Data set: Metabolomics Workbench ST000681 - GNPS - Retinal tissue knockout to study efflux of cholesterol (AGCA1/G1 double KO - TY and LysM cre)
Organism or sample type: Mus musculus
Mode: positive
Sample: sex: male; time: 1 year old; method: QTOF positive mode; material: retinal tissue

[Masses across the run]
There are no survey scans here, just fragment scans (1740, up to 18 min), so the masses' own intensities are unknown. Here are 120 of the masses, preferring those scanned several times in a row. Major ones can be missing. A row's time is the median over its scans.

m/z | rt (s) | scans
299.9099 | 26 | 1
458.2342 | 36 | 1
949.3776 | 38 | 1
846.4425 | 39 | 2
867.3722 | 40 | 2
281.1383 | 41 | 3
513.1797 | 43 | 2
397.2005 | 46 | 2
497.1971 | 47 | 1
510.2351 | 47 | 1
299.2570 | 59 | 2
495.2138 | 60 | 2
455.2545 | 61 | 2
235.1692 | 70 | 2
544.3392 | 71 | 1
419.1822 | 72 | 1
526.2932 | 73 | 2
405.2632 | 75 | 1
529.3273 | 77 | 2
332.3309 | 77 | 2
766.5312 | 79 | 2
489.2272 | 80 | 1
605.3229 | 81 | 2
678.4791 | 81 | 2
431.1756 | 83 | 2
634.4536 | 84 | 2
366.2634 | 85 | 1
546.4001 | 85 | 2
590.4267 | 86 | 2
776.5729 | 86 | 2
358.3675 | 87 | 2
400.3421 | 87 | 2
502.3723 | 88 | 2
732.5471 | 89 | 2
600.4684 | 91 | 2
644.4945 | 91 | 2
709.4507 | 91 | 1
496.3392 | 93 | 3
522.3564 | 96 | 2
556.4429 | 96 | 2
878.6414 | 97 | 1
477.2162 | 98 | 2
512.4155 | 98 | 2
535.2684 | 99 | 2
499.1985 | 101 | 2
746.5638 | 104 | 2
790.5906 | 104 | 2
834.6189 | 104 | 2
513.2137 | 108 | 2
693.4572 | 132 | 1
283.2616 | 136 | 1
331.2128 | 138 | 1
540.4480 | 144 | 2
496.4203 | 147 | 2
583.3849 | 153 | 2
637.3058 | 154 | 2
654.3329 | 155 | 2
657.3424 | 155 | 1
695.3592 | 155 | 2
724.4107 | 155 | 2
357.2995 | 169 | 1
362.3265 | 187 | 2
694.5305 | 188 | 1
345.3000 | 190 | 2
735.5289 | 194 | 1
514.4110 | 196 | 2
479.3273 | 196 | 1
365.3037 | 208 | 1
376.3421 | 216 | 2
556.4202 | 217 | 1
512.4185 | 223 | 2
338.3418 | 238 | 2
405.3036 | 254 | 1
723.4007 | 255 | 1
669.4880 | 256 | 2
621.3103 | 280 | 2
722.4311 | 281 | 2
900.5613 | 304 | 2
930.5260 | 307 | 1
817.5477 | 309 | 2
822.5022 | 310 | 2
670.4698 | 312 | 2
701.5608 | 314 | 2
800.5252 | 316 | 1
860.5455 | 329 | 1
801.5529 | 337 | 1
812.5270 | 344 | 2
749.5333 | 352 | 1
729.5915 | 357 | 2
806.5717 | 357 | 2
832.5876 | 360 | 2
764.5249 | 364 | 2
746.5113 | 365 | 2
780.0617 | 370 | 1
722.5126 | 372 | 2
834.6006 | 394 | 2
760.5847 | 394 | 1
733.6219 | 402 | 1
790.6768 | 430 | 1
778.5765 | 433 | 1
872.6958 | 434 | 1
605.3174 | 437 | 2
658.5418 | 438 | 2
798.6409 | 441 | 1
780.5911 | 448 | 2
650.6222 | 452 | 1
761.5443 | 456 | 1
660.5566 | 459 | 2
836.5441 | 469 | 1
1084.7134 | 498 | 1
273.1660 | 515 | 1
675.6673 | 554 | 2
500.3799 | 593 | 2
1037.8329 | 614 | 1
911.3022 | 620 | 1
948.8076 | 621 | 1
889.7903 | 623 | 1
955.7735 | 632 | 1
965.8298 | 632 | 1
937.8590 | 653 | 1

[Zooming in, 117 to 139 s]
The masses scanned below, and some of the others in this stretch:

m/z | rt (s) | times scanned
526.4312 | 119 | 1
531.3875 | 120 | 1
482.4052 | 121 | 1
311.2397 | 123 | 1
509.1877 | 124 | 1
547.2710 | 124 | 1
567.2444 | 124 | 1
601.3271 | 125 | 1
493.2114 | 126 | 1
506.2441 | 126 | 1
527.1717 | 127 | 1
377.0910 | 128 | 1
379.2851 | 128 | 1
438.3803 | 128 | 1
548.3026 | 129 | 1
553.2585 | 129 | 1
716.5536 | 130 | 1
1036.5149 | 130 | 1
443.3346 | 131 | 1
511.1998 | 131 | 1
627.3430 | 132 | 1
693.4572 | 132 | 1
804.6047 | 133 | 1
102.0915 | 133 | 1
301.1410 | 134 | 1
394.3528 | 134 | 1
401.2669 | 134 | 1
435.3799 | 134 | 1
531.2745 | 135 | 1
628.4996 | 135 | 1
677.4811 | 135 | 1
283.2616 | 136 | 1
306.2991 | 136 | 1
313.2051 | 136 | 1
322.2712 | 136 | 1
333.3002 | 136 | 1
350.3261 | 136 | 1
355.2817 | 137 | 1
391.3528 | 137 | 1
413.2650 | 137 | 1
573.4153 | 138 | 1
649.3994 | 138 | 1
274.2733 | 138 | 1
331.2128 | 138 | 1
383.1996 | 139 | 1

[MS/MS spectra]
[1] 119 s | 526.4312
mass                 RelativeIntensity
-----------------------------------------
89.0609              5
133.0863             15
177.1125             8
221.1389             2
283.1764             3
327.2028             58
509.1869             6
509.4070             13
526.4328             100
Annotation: C27H60NO8+; most likely C27H56O8 as [M+NH4]+. No structure assigned. Class: Organooxygen compounds.

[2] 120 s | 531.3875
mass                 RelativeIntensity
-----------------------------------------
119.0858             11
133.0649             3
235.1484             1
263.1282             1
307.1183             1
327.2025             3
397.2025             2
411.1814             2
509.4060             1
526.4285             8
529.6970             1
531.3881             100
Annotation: Appears at about the same time as scan 1, and the two masses fit one molecule, C27H56O8, as [M+NH4]+ there and [M+Na]+ here. So this ion is probably C27H56NaO8+.

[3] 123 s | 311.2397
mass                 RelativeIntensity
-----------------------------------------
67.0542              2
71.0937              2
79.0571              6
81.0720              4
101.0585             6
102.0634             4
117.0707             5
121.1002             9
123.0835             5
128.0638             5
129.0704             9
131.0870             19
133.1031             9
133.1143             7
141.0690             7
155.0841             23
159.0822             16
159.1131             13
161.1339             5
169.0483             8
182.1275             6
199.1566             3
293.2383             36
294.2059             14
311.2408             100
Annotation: By mass alone: 117.0707 C9H9+.

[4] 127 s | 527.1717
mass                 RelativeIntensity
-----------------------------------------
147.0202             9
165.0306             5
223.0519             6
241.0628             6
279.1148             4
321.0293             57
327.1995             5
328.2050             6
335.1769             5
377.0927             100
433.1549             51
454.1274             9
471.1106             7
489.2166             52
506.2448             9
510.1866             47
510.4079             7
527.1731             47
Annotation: Tentative composition C23H38KO7P2+. This ion alone may not settle the call.

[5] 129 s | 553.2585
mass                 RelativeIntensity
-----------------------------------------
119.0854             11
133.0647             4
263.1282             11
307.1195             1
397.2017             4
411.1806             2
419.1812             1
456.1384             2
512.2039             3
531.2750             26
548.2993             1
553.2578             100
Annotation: Tentative composition C33H38NaO6+. This ion alone may not settle the call.

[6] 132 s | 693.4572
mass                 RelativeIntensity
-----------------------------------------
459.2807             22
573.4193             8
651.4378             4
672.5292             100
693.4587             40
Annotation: Tentative composition C34H70KO11+. This ion alone may not settle the call. Some main peaks are unassigned, so the spectrum may be mixed.

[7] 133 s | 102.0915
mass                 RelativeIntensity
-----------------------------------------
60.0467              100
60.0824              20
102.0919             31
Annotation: Tentative composition C5H12NO+. Some main peaks are unassigned, so the spectrum may be mixed.

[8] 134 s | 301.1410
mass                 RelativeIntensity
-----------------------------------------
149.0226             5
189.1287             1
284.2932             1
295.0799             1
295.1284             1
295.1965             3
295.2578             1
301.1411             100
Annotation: The ion is C16H22NaO4+. A better scan would help confirm this.

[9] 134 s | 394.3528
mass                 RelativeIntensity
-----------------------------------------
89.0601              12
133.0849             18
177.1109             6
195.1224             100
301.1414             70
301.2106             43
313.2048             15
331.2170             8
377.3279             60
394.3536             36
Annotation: C21H48NO5+; most likely C21H44O5 as [M+NH4]+. No structure assigned. Class: Organooxygen compounds.
Candidates for C21H44O5 [M+NH4]+, with the chance of each: 25% 2-[2-[2-(2-tridecoxyethoxy)ethoxy]ethoxy]ethanol, CCCCCCCCCCCCCOCCOCCOCCOCCO; 3% 2-[2-[2-[2-(11-methyldodecoxy)ethoxy]ethoxy]ethoxy]ethanol, CC(C)CCCCCCCCCCOCCOCCOCCOCCO; 72% something else

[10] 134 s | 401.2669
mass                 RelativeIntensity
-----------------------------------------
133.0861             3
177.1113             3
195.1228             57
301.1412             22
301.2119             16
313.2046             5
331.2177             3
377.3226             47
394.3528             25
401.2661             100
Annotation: Tentative composition C23H38NaO4+. This ion alone may not settle the call.

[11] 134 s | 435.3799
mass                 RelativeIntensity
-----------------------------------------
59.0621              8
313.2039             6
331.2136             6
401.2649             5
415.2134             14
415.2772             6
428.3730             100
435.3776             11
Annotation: The ion is C23H51N2O5+. This ion alone may not settle the call. Some main peaks are unassigned, so the spectrum may be mixed.

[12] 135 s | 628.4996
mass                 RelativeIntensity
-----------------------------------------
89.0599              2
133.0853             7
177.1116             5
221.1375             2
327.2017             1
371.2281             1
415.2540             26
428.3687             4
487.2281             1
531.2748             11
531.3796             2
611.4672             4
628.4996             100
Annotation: C32H70NO10+; most likely C32H66O10 as [M+NH4]+. No structure assigned.
Candidates for C32H66O10 [M+NH4]+, with the chance of each: 21% CCCCCCCCCCCCCCOCCOCCOCCOCCOCCOCCOCCOCCOCCO; 3% CCCCCCCCCCCCC(C)OCCOCCOCCOCCOCCOCCOCCOCCOCCO (in silico); 76% something else

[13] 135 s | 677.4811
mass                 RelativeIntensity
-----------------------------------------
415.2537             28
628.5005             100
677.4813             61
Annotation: Tentative composition C34H70NaO11+. This ion alone may not settle the call. Some main peaks are unassigned, so the spectrum may be mixed.

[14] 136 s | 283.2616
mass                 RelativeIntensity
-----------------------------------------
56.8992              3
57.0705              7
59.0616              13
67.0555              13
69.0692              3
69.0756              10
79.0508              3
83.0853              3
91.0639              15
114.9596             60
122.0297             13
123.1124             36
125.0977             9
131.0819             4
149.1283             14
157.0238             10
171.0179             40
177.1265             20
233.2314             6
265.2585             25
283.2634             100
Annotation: By mass alone: 83.0853 C6H11+, 69.0692 C5H9+, 57.0705 C4H9+.

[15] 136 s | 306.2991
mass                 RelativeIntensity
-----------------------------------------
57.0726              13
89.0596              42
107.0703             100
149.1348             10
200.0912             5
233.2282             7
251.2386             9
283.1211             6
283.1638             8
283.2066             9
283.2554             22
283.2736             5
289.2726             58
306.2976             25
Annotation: Precursor loses NH3 to 289.2726. Tentative composition C17H40NO3+. A better scan would help confirm this.
Candidates for C17H36O3 [M+NH4]+, with the chance of each: 13% 2-(2-tridecoxyethoxy)ethanol, CCCCCCCCCCCCCOCCOCCO; 87% something else

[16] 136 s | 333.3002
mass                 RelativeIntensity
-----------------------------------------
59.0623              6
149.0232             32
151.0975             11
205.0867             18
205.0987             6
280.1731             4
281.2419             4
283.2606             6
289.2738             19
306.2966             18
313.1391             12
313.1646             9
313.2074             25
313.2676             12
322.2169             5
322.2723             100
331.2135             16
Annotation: The ion is C19H41O4+. This ion alone may not settle the call. Some main peaks are unassigned, so the spectrum may be mixed.

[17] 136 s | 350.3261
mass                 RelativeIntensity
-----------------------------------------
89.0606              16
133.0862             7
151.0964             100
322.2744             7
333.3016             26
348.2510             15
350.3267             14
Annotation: C19H44NO4+; most likely C19H40O4 as [M+NH4]+. No structure assigned. Class: Organooxygen compounds.
Candidates for C19H40O4 [M+NH4]+, with the chance of each: 50% 2-[2-(2-tridecoxyethoxy)ethoxy]ethanol, CCCCCCCCCCCCCOCCOCCOCCO; 50% something else

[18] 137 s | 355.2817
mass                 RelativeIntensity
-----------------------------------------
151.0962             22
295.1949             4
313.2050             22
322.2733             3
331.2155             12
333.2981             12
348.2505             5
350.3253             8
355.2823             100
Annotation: Elutes with scan 17, and together they fit one molecule, C19H40O4, as [M+NH4]+ there and [M+Na]+ here. The ion is then C19H40NaO4+.

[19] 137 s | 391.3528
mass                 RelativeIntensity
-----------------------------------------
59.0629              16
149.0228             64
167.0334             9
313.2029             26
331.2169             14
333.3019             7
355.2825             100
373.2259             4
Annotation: Tentative composition C21H47N2O4+. This ion alone may not settle the call. Some main peaks are unassigned, so the spectrum may be mixed.

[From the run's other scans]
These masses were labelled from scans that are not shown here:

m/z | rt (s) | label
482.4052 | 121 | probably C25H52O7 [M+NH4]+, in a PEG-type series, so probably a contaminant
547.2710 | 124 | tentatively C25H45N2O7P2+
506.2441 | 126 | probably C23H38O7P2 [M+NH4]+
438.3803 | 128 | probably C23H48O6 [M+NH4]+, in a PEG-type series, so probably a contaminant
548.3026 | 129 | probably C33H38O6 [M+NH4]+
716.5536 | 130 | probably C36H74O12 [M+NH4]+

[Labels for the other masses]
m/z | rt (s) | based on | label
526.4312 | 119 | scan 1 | probably C27H56O8 [M+NH4]+, in a PEG-type series, so probably a contaminant
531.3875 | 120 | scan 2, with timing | probably [M+Na]+ of the molecule that gives 526.4312 (C27H56O8), in a PEG-type series, so probably a contaminant
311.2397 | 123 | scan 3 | no label
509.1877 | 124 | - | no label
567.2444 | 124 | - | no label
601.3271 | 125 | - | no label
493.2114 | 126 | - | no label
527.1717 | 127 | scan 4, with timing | probably [M+K]+ of the molecule that gives 506.2441 (C23H38O7P2)
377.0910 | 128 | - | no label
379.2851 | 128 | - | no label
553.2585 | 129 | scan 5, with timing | probably [M+Na]+ of the molecule that gives 548.3026 (C33H38O6)
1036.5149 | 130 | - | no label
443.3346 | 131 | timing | probably [M+Na]+ of the molecule that gives 438.3803 (C23H48O6), in a PEG-type series, so probably a contaminant
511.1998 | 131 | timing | probably [M+Na]+ of the molecule that gives 506.2441 (C23H38O7P2)
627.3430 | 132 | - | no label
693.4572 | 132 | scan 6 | tentatively C34H70KO11+ (the spectrum may be mixed)
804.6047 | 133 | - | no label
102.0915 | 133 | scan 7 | tentatively C5H12NO+ (the spectrum may be mixed)
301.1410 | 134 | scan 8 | probably C16H22NaO4+
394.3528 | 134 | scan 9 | probably C21H44O5 [M+NH4]+, in a PEG-type series, so probably a contaminant
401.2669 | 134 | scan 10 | tentatively C23H38NaO4+
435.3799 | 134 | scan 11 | probably C23H51N2O5+ (the spectrum may be mixed)
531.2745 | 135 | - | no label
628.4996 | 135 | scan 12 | probably C32H66O10 [M+NH4]+
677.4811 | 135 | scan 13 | tentatively C34H70NaO11+ (the spectrum may be mixed)
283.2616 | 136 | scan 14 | no label
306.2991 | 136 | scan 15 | tentatively C17H40NO3+, in a PEG-type series, so probably a contaminant
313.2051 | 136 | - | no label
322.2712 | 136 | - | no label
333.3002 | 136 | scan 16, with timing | probably [M+H]+ of the molecule that gives 350.3261 (C19H40O4), in a PEG-type series, so probably a contaminant
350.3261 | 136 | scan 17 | probably C19H40O4 [M+NH4]+, in a PEG-type series, so probably a contaminant
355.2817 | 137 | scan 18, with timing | probably [M+Na]+ of the molecule that gives 350.3261 (C19H40O4), in a PEG-type series, so probably a contaminant
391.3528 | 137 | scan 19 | tentatively C21H47N2O4+ (the spectrum may be mixed)
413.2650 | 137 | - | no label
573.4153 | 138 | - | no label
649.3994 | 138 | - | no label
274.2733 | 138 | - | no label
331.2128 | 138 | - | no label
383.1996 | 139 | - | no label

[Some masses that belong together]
- At 119 s, 2 masses probably come from one molecule, C27H56O8, in a PEG-type series, so probably a contaminant: 526.4312 [M+NH4]+ and 531.3875 [M+Na]+.
- At 126 s, 3 masses probably come from one molecule, C23H38O7P2: 506.2441 [M+NH4]+, 511.1998 [M+Na]+ and 527.1717 [M+K]+.
- At 128 s, 2 masses probably come from one molecule, C23H48O6, in a PEG-type series, so probably a contaminant: 438.3803 [M+NH4]+ and 443.3346 [M+Na]+.
- At 129 s, 2 masses probably come from one molecule, C33H38O6: 548.3026 [M+NH4]+ and 553.2585 [M+Na]+.
- At 136 s, 3 masses probably come from one molecule, C19H40O4, in a PEG-type series, so probably a contaminant: 350.3261 [M+NH4]+, 333.3002 [M+H]+ and 355.2817 [M+Na]+.